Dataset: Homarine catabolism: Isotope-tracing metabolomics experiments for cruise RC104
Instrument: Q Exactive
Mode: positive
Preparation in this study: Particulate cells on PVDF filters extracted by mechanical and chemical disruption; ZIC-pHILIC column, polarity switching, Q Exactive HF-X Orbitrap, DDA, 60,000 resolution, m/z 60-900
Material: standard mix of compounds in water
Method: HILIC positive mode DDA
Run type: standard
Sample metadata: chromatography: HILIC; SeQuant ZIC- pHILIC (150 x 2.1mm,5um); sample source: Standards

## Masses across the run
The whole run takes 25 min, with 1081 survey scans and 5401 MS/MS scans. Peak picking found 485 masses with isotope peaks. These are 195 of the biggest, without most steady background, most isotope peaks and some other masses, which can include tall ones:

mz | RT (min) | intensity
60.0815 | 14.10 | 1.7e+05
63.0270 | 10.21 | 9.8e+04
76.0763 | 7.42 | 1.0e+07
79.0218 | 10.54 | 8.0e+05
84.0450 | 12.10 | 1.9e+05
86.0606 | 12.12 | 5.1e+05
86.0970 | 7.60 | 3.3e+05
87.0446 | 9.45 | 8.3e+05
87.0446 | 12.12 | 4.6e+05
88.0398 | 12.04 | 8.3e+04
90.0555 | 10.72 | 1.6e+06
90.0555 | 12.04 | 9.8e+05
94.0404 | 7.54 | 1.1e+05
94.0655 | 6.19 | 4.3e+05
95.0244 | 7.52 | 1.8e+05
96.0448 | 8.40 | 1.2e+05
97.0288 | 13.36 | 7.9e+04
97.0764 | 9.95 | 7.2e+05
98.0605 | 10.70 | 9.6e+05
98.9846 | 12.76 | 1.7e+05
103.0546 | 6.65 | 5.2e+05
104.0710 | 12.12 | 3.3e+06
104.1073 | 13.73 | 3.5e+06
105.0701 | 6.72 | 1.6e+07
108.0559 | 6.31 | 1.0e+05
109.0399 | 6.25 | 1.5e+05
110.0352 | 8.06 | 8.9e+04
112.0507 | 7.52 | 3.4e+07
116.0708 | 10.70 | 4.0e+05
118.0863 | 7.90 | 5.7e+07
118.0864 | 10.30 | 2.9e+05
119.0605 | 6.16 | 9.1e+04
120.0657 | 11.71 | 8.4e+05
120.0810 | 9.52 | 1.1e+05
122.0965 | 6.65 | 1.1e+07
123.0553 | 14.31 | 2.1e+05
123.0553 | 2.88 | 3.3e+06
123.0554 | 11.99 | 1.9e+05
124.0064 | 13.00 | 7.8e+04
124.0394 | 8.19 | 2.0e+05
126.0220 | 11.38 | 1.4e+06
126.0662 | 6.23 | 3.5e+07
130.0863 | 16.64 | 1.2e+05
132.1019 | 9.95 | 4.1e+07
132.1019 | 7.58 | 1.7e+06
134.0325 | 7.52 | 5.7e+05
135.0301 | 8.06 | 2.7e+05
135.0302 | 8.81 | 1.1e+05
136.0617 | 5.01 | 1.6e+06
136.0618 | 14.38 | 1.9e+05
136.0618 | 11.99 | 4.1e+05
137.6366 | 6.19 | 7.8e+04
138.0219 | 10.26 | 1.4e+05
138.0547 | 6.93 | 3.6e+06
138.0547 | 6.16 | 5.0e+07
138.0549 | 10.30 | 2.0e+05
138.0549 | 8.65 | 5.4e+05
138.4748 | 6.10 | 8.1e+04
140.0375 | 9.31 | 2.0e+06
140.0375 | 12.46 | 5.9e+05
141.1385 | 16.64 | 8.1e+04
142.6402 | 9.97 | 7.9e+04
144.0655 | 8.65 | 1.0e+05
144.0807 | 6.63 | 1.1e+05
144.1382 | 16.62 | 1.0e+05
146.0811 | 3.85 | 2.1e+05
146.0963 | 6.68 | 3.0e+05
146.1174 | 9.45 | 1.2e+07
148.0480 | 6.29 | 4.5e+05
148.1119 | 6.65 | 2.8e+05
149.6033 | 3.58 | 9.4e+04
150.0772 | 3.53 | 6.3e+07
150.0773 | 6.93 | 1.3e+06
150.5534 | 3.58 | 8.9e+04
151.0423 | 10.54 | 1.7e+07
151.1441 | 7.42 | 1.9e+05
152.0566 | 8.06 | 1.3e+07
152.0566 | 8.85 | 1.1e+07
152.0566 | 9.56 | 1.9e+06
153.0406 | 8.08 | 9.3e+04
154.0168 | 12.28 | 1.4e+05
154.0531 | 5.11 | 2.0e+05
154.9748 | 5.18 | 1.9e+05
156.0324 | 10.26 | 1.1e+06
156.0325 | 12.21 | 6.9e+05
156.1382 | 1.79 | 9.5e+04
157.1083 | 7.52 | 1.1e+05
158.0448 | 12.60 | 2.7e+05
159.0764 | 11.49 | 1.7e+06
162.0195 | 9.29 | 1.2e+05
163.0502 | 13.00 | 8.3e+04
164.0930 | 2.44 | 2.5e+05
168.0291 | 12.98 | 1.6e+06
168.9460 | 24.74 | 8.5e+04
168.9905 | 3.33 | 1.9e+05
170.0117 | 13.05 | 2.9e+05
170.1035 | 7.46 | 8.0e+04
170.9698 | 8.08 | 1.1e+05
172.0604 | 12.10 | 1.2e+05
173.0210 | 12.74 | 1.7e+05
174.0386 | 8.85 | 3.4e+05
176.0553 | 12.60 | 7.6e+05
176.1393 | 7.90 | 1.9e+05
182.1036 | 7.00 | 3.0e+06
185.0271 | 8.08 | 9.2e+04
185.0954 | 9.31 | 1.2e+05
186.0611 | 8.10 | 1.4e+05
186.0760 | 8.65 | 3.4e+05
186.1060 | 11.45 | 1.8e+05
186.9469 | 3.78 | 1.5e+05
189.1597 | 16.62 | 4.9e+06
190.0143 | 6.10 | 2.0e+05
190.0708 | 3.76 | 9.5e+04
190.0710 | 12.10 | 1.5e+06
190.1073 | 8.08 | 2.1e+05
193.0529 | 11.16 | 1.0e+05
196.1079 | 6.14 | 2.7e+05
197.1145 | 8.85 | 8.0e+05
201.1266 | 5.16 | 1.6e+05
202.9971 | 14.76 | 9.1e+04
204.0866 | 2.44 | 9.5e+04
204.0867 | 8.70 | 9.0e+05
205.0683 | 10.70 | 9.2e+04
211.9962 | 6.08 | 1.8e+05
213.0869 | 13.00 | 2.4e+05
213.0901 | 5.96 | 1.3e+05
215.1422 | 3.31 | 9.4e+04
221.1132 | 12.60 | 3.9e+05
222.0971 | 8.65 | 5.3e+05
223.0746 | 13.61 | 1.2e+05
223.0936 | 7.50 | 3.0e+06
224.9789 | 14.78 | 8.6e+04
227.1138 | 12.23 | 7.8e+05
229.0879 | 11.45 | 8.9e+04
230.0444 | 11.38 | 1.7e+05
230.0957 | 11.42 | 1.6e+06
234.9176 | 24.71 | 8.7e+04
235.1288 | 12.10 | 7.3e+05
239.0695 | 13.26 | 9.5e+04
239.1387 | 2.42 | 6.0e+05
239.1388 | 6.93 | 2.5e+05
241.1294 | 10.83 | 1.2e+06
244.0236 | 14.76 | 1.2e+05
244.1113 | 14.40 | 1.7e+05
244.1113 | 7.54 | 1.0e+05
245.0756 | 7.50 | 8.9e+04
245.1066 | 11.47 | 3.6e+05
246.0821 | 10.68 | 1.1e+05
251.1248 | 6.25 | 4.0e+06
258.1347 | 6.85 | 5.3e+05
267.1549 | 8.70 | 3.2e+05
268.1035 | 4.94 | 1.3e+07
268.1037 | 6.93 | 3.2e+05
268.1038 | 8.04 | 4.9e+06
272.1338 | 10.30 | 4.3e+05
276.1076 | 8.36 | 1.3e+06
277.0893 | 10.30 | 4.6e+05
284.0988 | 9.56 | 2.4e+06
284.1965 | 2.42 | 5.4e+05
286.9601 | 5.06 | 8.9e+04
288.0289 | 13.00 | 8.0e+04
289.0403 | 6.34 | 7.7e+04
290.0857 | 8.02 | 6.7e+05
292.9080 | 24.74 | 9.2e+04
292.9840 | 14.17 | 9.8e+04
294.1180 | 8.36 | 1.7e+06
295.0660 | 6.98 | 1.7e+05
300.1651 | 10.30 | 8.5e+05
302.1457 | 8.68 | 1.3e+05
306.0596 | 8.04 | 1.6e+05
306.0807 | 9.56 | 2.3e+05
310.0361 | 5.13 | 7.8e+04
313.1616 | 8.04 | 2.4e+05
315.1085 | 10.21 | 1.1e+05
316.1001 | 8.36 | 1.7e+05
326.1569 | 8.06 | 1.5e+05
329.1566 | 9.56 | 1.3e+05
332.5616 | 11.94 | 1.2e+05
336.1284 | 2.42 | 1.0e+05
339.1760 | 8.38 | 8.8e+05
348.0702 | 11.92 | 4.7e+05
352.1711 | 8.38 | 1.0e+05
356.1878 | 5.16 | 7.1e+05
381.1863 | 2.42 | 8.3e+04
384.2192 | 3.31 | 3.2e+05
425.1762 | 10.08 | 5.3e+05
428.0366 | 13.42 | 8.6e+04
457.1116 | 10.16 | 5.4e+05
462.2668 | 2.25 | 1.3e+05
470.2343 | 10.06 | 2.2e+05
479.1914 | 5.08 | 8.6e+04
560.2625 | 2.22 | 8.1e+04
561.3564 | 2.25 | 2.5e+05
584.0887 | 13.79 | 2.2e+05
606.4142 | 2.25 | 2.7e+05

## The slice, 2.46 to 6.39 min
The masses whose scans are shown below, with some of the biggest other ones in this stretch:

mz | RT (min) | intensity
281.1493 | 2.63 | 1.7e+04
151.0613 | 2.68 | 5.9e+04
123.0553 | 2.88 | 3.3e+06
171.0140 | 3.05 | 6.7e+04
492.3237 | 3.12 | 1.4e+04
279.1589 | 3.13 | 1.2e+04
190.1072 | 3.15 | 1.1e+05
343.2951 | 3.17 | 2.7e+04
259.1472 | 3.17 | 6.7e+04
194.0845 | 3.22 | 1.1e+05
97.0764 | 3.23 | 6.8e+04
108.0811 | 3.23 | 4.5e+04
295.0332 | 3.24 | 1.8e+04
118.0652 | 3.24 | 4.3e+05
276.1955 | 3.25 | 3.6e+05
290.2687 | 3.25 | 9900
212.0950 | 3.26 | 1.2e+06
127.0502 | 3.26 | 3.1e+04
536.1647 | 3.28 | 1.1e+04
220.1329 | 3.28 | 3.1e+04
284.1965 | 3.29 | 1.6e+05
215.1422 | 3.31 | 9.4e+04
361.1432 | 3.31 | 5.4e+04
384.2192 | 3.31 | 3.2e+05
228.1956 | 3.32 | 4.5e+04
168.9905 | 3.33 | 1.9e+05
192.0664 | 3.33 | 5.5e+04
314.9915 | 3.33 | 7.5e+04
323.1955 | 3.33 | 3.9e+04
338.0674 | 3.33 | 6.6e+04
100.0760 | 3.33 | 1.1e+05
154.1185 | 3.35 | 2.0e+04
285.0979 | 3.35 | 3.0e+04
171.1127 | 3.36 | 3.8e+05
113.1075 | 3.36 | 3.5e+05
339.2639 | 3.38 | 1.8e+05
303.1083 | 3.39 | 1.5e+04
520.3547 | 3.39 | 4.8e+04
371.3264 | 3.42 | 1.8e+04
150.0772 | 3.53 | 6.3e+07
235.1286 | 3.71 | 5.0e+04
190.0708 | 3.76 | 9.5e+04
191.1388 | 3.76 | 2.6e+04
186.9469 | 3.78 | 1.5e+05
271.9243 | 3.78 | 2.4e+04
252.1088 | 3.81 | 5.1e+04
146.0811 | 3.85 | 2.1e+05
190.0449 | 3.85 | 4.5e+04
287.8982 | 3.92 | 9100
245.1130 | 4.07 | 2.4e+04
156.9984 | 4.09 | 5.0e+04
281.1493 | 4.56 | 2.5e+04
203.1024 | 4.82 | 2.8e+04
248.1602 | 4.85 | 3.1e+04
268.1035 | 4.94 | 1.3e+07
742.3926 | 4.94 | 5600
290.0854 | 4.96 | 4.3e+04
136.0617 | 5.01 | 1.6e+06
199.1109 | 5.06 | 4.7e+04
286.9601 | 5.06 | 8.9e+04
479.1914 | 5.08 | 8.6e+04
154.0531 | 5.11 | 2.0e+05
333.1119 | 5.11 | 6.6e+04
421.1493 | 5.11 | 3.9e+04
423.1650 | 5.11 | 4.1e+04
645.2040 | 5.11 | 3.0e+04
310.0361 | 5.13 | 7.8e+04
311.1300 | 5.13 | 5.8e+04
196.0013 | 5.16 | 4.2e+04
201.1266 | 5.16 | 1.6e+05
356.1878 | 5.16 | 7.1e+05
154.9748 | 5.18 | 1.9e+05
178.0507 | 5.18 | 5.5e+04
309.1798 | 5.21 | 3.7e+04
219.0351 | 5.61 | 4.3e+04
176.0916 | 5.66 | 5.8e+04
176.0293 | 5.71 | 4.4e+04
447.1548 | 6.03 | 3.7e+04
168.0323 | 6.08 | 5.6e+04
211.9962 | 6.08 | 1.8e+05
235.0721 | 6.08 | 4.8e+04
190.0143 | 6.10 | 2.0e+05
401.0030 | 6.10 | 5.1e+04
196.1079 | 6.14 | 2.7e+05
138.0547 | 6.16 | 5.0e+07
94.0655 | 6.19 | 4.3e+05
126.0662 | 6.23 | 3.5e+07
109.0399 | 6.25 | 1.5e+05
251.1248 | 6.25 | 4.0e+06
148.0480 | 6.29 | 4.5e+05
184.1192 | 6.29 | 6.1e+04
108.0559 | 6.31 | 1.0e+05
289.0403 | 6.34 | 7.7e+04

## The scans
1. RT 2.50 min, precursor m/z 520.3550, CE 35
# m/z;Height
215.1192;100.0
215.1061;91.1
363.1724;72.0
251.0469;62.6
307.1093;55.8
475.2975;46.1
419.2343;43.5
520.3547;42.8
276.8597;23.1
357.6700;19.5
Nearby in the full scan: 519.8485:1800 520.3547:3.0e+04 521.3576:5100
[M+NH4]+ of C30H47O4P; best candidate, uncertain: bis(2,4-ditert-butylphenyl) ethyl phosphate, CCOP(=O)(Oc1ccc(C(C)(C)C)cc1C(C)(C)C)Oc1ccc(C(C)(C)C)cc1C(C)(C)C. A better scan would help confirm this.
Chance of each structure for C30H47O4P [M+NH4]+: bis(2,4-ditert-butylphenyl) ethyl phosphate, CCOP(=O)(Oc1ccc(C(C)(C)C)cc1C(C)(C)C)Oc1ccc(C(C)(C)C)cc1C(C)(C)C 0.70 | none of these 0.30
Assigned peaks: 251.0469 = C12H12O4P+ | 307.1093 = C16H20O4P+ | 363.1724 = C20H28O4P+ | 475.2975 = C28H44O4P+ | 520.3547 = C30H51NO4P+ (precursor)

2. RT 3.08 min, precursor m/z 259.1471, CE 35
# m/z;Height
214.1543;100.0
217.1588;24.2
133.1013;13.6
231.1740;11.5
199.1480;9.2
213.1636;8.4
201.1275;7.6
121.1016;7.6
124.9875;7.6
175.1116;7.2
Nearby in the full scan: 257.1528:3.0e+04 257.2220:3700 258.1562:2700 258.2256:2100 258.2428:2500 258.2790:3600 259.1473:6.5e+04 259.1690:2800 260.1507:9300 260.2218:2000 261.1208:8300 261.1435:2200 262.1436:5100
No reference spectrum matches. Formula: undetermined. Fragments with one fitting formula: 133.1013 C10H13+, 121.1016 C9H13+.

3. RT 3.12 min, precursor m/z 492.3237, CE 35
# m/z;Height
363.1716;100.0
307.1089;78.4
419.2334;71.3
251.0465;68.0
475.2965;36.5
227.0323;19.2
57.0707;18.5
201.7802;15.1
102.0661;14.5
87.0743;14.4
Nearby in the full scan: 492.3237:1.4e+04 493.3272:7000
Tentative composition C28H47NO4P+. A better scan would help confirm this.

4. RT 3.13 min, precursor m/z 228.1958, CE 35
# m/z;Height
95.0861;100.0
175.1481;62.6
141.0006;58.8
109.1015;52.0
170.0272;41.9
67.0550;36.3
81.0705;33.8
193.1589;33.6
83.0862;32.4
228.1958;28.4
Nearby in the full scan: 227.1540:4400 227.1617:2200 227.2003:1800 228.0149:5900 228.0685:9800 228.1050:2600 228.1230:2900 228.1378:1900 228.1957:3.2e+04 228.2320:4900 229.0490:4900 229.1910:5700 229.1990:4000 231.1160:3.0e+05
Composition C13H26NO2+; not identified further.
Assigned peaks: 67.0550 = C5H7+ | 81.0705 = C6H9+ | 83.0862 = C6H11+ | 95.0861 = C7H11+ | 109.1015 = C8H13+ | 175.1481 = C13H19+ | 193.1589 = C13H21O+ | 228.1958 = C13H26NO2+ (precursor)

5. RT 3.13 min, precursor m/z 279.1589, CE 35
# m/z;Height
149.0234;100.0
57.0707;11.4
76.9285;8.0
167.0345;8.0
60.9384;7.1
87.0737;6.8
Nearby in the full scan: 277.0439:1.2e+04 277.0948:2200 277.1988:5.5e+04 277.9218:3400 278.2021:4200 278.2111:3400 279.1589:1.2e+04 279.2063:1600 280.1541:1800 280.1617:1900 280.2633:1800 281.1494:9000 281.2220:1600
Tentatively MEHP, CCCCC(CC)COC(=O)c1ccccc1C(=O)O or a related isomer (C16H22O4, [M+H]+). Class: Benzene and substituted derivatives.
Chance of each structure for C16H22O4 [M+H]+: MEHP, CCCCC(CC)COC(=O)c1ccccc1C(=O)O 0.32 | Octyl hydrogen phthalate, CCCCCCCCOC(=O)c1ccccc1C(=O)O 0.04 | none of these 0.64
Assigned peaks: 57.0707 = C4H9+ | 149.0234 = C8H5O3+ | 167.0345 = C8H7O4+

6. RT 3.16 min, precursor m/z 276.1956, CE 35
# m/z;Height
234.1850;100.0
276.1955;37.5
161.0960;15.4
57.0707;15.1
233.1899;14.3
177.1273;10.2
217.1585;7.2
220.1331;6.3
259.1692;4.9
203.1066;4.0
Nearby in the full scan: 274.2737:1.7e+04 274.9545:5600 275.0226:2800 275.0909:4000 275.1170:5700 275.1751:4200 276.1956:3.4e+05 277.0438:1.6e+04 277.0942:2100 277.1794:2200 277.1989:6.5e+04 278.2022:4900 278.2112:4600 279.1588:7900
Composition C17H26NO2+; not identified further.
Chance of each structure for C17H25NO2 [M+H]+: CC(C)(C)c1cc(C2CC(=O)N2)cc(C(C)(C)C)c1O (in silico) 0.10 | 3-(3,5-ditert-butyl-2-hydroxyphenyl)prop-2-enamide, CC(C)(C)c1cc(C=CC(N)=O)c(O)c(C(C)(C)C)c1 0.03 | none of these 0.87
Assigned peaks: 57.0707 = C4H9+ | 161.0960 = C11H13O+ | 177.1273 = C12H17O+ | 203.1066 = C13H15O2+ | 217.1585 = C15H21O+ | 220.1331 = C13H18NO2+ | 233.1899 = C16H25O+ | 234.1850 = C15H24NO+ | 259.1692 = C17H23O2+ | 276.1955 = C17H26NO2+ (precursor)

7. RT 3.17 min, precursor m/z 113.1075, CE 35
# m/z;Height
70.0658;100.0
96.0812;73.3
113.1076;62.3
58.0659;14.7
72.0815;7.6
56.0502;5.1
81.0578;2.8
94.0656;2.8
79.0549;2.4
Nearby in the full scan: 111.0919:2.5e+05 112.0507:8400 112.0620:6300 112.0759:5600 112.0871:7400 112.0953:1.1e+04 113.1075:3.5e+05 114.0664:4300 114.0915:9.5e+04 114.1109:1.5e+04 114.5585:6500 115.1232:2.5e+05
Likely formula C6H12N2 ([M+H]+, ion C6H13N2+).
Assigned peaks: 56.0502 = C3H6N+ | 58.0659 = C3H8N+ | 70.0658 = C4H8N+ | 72.0815 = C4H10N+ | 96.0812 = C6H10N+ | 113.1076 = C6H13N2+ (precursor)

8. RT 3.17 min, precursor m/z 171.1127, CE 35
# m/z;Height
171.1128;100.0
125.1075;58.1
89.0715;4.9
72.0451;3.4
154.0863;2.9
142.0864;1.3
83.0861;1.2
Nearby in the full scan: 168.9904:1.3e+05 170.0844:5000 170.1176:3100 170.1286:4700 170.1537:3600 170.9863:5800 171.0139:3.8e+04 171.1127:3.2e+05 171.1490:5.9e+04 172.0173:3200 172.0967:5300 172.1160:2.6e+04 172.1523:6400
Likely formula C8H14N2O2 ([M+H]+, ion C8H15N2O2+). Class: Carboxylic acids and derivatives.
Assigned peaks: 72.0451 = C3H6NO+ | 89.0715 = C3H9N2O+ | 125.1075 = C7H13N2+ | 154.0863 = C8H12NO2+ | 171.1128 = C8H15N2O2+ (precursor)

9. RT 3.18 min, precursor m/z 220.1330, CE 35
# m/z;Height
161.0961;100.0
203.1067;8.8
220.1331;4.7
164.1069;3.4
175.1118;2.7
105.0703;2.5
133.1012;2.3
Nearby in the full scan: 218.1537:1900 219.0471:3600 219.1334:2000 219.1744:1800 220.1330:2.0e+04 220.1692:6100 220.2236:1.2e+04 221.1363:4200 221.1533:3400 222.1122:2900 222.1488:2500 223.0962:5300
Composition C13H18NO2+; not identified further.
Assigned peaks: 161.0961 = C11H13O+ | 203.1067 = C13H15O2+ | 220.1331 = C13H18NO2+ (precursor)

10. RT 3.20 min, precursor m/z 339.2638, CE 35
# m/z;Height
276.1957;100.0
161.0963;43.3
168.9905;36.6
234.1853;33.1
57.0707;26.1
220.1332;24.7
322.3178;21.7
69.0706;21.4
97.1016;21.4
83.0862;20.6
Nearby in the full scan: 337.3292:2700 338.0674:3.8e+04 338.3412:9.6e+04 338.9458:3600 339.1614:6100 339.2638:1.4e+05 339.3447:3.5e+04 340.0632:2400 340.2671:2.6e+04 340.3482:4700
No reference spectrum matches. Formula: undetermined. Fragments with one fitting formula: 97.1016 C7H13+.

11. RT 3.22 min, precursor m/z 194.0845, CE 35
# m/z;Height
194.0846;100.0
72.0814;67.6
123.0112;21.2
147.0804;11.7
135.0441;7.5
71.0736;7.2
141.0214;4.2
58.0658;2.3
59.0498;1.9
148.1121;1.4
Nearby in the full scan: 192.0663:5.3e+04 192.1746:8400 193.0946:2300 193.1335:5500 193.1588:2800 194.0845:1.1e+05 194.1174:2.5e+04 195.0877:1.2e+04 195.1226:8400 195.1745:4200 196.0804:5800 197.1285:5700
Tentative composition C7H16NO3S+.
Assigned peaks: 72.0814 = C4H10N+ | 123.0112 = C3H7O3S+ | 194.0846 = C7H16NO3S+ (precursor)

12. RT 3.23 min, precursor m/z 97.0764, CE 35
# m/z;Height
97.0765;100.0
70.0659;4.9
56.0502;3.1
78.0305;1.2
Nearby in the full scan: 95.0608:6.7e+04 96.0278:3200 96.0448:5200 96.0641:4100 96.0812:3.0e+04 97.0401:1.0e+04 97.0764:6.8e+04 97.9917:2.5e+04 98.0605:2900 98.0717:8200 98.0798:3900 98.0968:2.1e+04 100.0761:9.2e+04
Tentative composition C5H9N2+.
Assigned peaks: 56.0502 = C3H6N+ | 70.0659 = C4H8N+ | 97.0765 = C5H9N2+ (precursor)

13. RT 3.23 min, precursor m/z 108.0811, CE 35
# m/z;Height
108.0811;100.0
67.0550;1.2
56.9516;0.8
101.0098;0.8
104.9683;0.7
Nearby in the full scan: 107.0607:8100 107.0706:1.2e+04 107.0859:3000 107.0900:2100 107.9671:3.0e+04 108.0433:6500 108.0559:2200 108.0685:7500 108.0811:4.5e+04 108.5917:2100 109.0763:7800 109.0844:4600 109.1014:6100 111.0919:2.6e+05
Tentative composition C7H10N+. A better scan would help confirm this. The spectrum may be mixed.

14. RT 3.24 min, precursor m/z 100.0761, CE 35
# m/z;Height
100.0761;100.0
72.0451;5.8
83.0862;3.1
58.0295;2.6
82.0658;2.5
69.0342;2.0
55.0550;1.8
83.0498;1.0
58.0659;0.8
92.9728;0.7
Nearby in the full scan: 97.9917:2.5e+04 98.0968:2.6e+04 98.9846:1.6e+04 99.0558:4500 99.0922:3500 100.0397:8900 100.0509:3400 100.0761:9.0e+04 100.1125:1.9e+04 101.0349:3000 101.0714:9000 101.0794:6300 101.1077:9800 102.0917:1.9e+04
Likely formula C5H9NO ([M+H]+, ion C5H10NO+).
Chance of each structure for C5H9NO [M+H]+: Butyl isocyanate, CCCCN=C=O 0.16 | 4-ethylazetidin-2-one, CCC1CC(=O)N1 0.07 | none of these 0.77
Assigned peaks: 55.0550 = C4H7+ | 58.0295 = C2H4NO+ | 58.0659 = C3H8N+ | 69.0342 = C4H5O+ | 72.0451 = C3H6NO+ | 82.0658 = C5H8N+ | 83.0498 = C5H7O+ | 100.0761 = C5H10NO+ (precursor)

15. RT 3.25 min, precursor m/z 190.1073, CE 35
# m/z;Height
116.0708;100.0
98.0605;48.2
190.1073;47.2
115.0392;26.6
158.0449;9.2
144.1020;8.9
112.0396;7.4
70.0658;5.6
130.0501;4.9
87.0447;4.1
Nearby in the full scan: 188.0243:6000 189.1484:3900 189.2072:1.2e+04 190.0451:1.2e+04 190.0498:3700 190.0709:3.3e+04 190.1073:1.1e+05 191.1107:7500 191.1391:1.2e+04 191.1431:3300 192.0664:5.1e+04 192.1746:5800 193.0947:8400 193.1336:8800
Composition C8H16NO4+; not identified further. Class: Carboxylic acids and derivatives.
Assigned peaks: 70.0658 = C4H8N+ | 87.0447 = C4H7O2+ | 98.0605 = C5H8NO+ | 112.0396 = C5H6NO2+ | 115.0392 = C5H7O3+ | 116.0708 = C5H10NO2+ | 130.0501 = C5H8NO3+ | 144.1020 = C7H14NO2+ | 190.1073 = C8H16NO4+ (precursor)

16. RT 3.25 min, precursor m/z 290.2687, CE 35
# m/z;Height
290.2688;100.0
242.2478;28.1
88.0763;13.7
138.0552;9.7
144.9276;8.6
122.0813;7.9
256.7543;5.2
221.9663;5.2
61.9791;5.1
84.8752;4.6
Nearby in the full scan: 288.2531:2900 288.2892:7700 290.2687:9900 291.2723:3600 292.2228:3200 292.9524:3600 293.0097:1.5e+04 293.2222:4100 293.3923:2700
Tentative composition C16H36NO3+. A better scan would help confirm this.

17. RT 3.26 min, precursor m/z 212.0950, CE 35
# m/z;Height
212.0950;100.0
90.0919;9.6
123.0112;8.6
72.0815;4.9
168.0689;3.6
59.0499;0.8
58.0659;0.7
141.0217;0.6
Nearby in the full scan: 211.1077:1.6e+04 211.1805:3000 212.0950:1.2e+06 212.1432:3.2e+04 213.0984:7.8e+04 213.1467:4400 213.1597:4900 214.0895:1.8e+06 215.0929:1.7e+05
Composition C7H18NO4S+; not identified further. Class: Organic sulfonic acids and derivatives.
Assigned peaks: 58.0659 = C3H8N+ | 59.0499 = C3H7O+ | 72.0815 = C4H10N+ | 90.0919 = C4H12NO+ | 123.0112 = C3H7O3S+ | 141.0217 = C3H9O4S+ | 168.0689 = C5H14NO3S+ | 212.0950 = C7H18NO4S+ (precursor)

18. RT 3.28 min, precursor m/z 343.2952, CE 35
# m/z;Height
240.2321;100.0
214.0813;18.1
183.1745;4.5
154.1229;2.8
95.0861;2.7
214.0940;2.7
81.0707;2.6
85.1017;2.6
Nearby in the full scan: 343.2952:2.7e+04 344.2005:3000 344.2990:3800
Composition C19H39N2O3+; not identified further. Class: Carboxylic acids and derivatives.
Assigned peaks: 183.1745 = C12H23O+ | 240.2321 = C15H30NO+

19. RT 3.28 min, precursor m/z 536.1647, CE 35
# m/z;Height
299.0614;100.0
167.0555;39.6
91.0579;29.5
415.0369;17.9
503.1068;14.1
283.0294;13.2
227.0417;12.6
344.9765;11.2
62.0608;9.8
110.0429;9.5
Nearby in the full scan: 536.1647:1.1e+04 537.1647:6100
Reads as siloxane background ion.

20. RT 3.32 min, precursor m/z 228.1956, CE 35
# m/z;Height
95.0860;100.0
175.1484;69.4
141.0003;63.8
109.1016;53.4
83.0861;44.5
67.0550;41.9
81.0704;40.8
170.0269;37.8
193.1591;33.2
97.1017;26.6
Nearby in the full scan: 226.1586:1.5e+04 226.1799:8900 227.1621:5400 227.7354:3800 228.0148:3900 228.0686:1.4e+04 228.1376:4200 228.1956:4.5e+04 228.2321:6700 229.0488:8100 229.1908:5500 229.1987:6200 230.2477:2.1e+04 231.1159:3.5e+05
Composition C13H26NO2+; not identified further.
Assigned peaks: 67.0550 = C5H7+ | 81.0704 = C6H9+ | 83.0861 = C6H11+ | 95.0860 = C7H11+ | 97.1017 = C7H13+ | 109.1016 = C8H13+ | 175.1484 = C13H19+ | 193.1591 = C13H21O+

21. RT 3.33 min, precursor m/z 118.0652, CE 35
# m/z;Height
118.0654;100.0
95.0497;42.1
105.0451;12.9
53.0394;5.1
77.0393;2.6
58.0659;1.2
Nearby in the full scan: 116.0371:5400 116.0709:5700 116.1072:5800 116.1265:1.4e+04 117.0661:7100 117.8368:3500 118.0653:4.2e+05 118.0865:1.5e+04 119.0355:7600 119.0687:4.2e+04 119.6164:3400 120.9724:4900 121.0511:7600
Tentative composition C8H8N+.

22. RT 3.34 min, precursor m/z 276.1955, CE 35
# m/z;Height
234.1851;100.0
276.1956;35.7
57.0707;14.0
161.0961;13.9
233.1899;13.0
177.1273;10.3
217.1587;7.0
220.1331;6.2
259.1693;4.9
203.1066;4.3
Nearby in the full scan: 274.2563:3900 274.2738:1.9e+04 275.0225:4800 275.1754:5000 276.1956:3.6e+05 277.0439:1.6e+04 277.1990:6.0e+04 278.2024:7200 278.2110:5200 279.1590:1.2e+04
Composition C17H26NO2+; not identified further.
Chance of each structure for C17H25NO2 [M+H]+: CC(C)(C)c1cc(C2CC(=O)N2)cc(C(C)(C)C)c1O (in silico) 0.10 | 3-(3,5-ditert-butyl-2-hydroxyphenyl)prop-2-enamide, CC(C)(C)c1cc(C=CC(N)=O)c(O)c(C(C)(C)C)c1 0.03 | none of these 0.87
Assigned peaks: 57.0707 = C4H9+ | 161.0961 = C11H13O+ | 177.1273 = C12H17O+ | 203.1066 = C13H15O2+ | 217.1587 = C15H21O+ | 220.1331 = C13H18NO2+ | 233.1899 = C16H25O+ | 234.1851 = C15H24NO+ | 259.1693 = C17H23O2+ | 276.1956 = C17H26NO2+ (precursor)

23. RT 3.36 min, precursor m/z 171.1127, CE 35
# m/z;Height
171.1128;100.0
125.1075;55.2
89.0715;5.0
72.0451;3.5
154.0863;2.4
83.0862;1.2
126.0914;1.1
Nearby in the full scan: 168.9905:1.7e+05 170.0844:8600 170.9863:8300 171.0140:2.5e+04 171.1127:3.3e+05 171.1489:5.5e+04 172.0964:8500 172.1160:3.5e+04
Composition C8H15N2O2+; not identified further.
Assigned peaks: 72.0451 = C3H6NO+ | 89.0715 = C3H9N2O+ | 125.1075 = C7H13N2+ | 154.0863 = C8H12NO2+ | 171.1128 = C8H15N2O2+ (precursor)

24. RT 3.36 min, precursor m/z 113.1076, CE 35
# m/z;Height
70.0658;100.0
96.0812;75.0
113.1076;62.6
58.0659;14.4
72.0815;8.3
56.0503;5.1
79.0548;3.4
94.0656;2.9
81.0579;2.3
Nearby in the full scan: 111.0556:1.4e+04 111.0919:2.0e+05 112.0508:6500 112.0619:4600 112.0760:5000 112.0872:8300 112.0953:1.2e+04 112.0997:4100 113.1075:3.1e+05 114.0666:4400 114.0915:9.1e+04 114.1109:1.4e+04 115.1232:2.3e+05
Likely formula C6H12N2 ([M+H]+, ion C6H13N2+).
Assigned peaks: 56.0503 = C3H6N+ | 58.0659 = C3H8N+ | 70.0658 = C4H8N+ | 72.0815 = C4H10N+ | 96.0812 = C6H10N+ | 113.1076 = C6H13N2+ (precursor)

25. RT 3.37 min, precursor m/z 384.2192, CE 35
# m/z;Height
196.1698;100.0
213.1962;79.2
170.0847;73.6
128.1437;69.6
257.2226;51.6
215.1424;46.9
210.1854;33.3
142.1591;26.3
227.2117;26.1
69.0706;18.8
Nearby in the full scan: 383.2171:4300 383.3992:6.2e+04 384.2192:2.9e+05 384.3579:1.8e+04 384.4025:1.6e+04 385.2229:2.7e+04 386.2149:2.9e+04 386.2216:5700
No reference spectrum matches. Formula: undetermined. Fragments with one fitting formula: 142.1591 C9H20N+, 128.1437 C8H18N+.

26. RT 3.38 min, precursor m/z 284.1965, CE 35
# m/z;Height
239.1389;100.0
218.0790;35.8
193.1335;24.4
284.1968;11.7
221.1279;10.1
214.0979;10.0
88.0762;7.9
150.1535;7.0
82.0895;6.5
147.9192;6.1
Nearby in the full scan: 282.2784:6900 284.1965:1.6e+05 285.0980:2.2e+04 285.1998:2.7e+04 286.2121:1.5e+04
Tentative composition C14H26N3O3+.
Assigned peaks: 88.0762 = C4H10NO+ | 193.1335 = C11H17N2O+ | 239.1389 = C12H19N2O3+ | 284.1968 = C14H26N3O3+ (precursor)

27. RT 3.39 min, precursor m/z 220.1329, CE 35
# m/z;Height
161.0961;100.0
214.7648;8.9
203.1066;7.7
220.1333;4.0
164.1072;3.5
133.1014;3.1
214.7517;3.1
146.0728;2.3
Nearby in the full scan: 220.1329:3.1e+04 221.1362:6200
Composition C13H18NO2+; not identified further.
Assigned peaks: 161.0961 = C11H13O+ | 203.1066 = C13H15O2+ | 220.1333 = C13H18NO2+ (precursor)

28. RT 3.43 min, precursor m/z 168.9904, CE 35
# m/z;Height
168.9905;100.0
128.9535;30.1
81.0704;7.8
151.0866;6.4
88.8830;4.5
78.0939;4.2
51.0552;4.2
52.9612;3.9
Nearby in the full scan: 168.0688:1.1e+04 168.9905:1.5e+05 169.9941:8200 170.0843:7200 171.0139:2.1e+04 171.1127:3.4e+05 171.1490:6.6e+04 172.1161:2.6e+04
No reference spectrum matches. Formula: undetermined.

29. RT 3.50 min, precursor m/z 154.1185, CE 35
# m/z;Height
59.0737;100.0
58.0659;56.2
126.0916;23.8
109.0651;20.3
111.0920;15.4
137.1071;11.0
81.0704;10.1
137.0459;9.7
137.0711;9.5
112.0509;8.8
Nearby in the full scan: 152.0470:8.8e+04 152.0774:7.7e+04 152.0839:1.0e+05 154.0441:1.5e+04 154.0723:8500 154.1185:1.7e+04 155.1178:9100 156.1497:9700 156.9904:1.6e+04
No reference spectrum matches. Formula: undetermined. The spectrum may be mixed.

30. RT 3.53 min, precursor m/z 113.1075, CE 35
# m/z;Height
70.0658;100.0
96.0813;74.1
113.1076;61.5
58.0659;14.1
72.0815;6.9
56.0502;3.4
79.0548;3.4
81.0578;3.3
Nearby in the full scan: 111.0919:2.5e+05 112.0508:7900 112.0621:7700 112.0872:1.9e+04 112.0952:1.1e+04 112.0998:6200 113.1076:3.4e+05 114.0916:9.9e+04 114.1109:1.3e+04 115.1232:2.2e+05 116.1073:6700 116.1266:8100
Likely formula C6H12N2 ([M+H]+, ion C6H13N2+).
Assigned peaks: 58.0659 = C3H8N+ | 70.0658 = C4H8N+ | 72.0815 = C4H10N+ | 96.0813 = C6H10N+ | 113.1076 = C6H13N2+ (precursor)

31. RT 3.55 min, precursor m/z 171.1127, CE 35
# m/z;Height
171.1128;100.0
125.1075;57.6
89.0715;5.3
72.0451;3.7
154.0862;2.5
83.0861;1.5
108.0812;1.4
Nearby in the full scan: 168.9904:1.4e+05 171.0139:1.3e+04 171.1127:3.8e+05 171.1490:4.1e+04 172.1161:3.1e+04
Composition C8H15N2O2+; not identified further.
Assigned peaks: 72.0451 = C3H6NO+ | 89.0715 = C3H9N2O+ | 125.1075 = C7H13N2+ | 154.0862 = C8H12NO2+ | 171.1128 = C8H15N2O2+ (precursor)

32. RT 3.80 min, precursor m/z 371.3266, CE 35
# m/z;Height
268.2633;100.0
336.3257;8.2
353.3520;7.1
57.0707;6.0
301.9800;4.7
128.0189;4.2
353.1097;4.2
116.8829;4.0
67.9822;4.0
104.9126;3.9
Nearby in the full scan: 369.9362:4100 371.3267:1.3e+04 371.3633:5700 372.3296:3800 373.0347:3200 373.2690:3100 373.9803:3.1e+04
Tentative composition C21H43N2O3+.
Assigned peaks: 57.0707 = C4H9+ | 268.2633 = C17H34NO+

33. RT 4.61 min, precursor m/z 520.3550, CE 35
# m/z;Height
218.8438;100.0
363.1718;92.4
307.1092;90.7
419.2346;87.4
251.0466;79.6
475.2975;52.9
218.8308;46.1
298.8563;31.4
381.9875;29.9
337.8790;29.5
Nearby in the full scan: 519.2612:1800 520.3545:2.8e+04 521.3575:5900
Tentative composition C30H51NO4P+. A better scan would help confirm this.
Assigned peaks: 251.0466 = C12H12O4P+ | 307.1092 = C16H20O4P+ | 363.1718 = C20H28O4P+ | 419.2346 = C24H36O4P+ | 475.2975 = C28H44O4P+

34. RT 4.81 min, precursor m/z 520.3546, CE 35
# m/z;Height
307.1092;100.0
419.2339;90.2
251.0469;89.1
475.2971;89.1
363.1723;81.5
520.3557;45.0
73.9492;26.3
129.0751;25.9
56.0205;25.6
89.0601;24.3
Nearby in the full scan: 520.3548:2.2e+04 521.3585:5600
Tentative composition C30H51NO4P+.
Chance of each structure for C30H47O4P [M+NH4]+: bis(2,4-ditert-butylphenyl) ethyl phosphate, CCOP(=O)(Oc1ccc(C(C)(C)C)cc1C(C)(C)C)Oc1ccc(C(C)(C)C)cc1C(C)(C)C 0.37 | none of these 0.63
Assigned peaks: 251.0469 = C12H12O4P+ | 307.1092 = C16H20O4P+ | 363.1723 = C20H28O4P+ | 475.2971 = C28H44O4P+ | 520.3557 = C30H51NO4P+ (precursor)

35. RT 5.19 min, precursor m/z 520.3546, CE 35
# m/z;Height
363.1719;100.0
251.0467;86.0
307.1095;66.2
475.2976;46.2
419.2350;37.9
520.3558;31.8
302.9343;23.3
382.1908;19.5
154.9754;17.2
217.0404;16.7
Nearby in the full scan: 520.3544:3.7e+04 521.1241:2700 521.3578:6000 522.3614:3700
Likely formula C30H47O4P ([M+NH4]+, ion C30H51NO4P+).
Chance of each structure for C30H47O4P [M+NH4]+: bis(2,4-ditert-butylphenyl) ethyl phosphate, CCOP(=O)(Oc1ccc(C(C)(C)C)cc1C(C)(C)C)Oc1ccc(C(C)(C)C)cc1C(C)(C)C 0.52 | none of these 0.48
Assigned peaks: 251.0467 = C12H12O4P+ | 307.1095 = C16H20O4P+ | 363.1719 = C20H28O4P+ | 419.2350 = C24H36O4P+ | 475.2976 = C28H44O4P+ | 520.3558 = C30H51NO4P+ (precursor)

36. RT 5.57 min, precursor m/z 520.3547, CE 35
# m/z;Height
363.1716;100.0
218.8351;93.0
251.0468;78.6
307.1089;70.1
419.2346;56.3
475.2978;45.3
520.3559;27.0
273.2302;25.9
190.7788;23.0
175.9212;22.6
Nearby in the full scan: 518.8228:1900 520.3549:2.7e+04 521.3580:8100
Tentative composition C30H51NO4P+. A better scan would help confirm this.

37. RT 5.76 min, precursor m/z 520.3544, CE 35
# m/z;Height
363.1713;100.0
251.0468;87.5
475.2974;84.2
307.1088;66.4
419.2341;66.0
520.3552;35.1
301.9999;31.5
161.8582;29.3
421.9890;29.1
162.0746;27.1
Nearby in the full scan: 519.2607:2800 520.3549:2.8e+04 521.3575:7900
Likely formula C30H47O4P ([M+NH4]+, ion C30H51NO4P+).

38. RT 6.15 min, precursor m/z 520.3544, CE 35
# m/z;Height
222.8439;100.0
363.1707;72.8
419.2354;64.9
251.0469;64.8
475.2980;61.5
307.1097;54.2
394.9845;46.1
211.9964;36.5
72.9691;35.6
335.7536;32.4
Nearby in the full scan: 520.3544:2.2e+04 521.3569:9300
Tentative composition C30H51NO4P+. A better scan would help confirm this. Some main peaks are unassigned, so the spectrum may be mixed.

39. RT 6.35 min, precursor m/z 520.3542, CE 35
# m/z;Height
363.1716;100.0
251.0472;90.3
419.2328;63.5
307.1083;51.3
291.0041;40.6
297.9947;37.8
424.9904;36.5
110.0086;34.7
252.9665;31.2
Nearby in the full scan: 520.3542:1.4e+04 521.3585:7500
Tentative composition C30H51NO4P+. A better scan would help confirm this.

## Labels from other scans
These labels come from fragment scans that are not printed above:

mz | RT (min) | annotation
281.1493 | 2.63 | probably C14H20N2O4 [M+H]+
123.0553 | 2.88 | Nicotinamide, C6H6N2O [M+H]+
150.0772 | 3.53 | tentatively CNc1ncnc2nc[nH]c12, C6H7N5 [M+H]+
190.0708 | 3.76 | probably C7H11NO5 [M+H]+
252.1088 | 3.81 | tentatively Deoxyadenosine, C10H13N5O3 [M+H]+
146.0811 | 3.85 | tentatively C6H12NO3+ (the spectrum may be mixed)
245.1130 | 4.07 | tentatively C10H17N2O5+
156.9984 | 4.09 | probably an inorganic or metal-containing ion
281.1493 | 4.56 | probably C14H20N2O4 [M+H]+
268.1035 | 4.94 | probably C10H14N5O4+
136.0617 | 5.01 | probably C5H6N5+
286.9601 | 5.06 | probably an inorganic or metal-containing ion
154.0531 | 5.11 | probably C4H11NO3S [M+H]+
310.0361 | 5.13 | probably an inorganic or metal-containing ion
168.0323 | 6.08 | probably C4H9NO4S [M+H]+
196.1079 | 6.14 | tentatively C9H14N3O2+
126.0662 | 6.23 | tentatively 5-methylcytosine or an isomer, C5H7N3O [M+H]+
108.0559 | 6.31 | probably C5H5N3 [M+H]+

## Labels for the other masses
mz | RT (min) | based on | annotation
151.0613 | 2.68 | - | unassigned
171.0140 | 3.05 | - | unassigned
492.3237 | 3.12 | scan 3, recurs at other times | tentatively C28H47NO4P+ (perhaps background, or a peak's tail)
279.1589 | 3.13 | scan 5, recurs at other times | tentatively MEHP or an isomer, C16H22O4 [M+H]+, usually a lab contaminant (perhaps background, or a peak's tail)
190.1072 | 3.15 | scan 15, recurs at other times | C8H16NO4+ (perhaps background, or a peak's tail)
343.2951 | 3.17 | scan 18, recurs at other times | C19H39N2O3+ (perhaps background, or a peak's tail)
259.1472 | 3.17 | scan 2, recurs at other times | unassigned (perhaps background, or a peak's tail)
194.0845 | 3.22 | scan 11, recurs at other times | tentatively C7H16NO3S+ (perhaps background, or a peak's tail)
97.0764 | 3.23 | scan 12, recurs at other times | tentatively C5H9N2+ (perhaps background, or a peak's tail)
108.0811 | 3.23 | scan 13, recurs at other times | tentatively C7H10N+ (the spectrum may be mixed) (perhaps background, or a peak's tail)
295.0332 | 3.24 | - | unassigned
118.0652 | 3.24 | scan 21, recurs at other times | tentatively C8H8N+ (perhaps background, or a peak's tail)
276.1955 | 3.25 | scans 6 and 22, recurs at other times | C17H26NO2+ (perhaps background, or a peak's tail)
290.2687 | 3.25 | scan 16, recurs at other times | tentatively C16H36NO3+ (perhaps background, or a peak's tail)
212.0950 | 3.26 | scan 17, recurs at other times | C7H18NO4S+ (perhaps background, or a peak's tail)
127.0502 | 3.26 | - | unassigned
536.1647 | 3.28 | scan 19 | probably a siloxane background ion
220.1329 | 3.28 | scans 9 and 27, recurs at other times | C13H18NO2+ (perhaps background, or a peak's tail)
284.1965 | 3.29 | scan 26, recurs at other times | tentatively C14H26N3O3+ (perhaps background, or a peak's tail)
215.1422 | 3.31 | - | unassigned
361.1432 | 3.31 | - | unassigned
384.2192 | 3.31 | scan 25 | unassigned
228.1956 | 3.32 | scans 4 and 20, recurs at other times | C13H26NO2+ (perhaps background, or a peak's tail)
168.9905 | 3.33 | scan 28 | unassigned
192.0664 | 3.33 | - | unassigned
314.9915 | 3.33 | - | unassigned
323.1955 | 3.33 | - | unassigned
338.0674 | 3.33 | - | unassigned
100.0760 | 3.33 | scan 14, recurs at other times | probably C5H9NO [M+H]+ (perhaps background, or a peak's tail)
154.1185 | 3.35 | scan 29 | unassigned
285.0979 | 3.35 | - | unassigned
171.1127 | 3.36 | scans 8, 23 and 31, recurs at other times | probably C8H14N2O2 [M+H]+ (perhaps background, or a peak's tail)
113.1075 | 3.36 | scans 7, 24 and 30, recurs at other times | probably C6H12N2 [M+H]+ (perhaps background, or a peak's tail)
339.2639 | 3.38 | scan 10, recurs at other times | unassigned (perhaps background, or a peak's tail)
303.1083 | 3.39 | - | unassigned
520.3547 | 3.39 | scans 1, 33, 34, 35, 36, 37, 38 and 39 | tentatively bis(2,4-ditert-butylphenyl) ethyl phosphate, C30H47O4P [M+NH4]+, usually a lab contaminant
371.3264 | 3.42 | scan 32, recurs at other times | tentatively C21H43N2O3+ (perhaps background, or a peak's tail)
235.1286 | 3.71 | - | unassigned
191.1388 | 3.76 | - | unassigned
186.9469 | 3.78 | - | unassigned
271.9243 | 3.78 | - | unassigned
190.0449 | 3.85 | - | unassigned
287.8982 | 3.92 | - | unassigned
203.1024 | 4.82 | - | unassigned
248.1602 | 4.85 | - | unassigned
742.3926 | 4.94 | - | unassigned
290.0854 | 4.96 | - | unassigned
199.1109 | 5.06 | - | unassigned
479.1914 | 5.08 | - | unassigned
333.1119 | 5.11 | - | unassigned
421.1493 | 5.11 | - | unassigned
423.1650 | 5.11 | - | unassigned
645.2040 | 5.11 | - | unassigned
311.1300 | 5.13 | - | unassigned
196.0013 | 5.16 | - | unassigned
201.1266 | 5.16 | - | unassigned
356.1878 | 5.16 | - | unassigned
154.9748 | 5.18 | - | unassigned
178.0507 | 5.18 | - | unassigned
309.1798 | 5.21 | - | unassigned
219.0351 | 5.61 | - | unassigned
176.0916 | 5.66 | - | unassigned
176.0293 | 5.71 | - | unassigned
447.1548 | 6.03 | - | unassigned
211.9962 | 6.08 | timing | probably [M+2Na-H]+ of the molecule that gives 168.0323 (C4H9NO4S)
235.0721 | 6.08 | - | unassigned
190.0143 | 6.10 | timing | probably [M+Na]+ of the molecule that gives 168.0323 (C4H9NO4S)
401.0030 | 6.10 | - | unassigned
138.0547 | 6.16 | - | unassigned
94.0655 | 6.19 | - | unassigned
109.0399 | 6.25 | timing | probably [M+H-NH3]+ of the molecule that gives 126.0662 (tentatively 5-methylcytosine or an isomer)
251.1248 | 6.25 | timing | probably [2M+H]+ of the molecule that gives 126.0662 (tentatively 5-methylcytosine or an isomer)
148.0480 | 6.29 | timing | probably [M+Na]+ of the molecule that gives 126.0662 (tentatively 5-methylcytosine or an isomer)
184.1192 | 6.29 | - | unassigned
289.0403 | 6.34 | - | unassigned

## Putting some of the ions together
- At 6.08 min, 3 masses probably come from one molecule, C4H9NO4S: 168.0323 [M+H]+, 190.0143 [M+Na]+ and 211.9962 [M+2Na-H]+.
- At 6.23 min, 4 masses probably come from one molecule, tentatively 5-methylcytosine or an isomer (C5H7N3O): 126.0662 [M+H]+, 148.0480 [M+Na]+, 251.1248 [2M+H]+ and 109.0399 [M+H-NH3]+.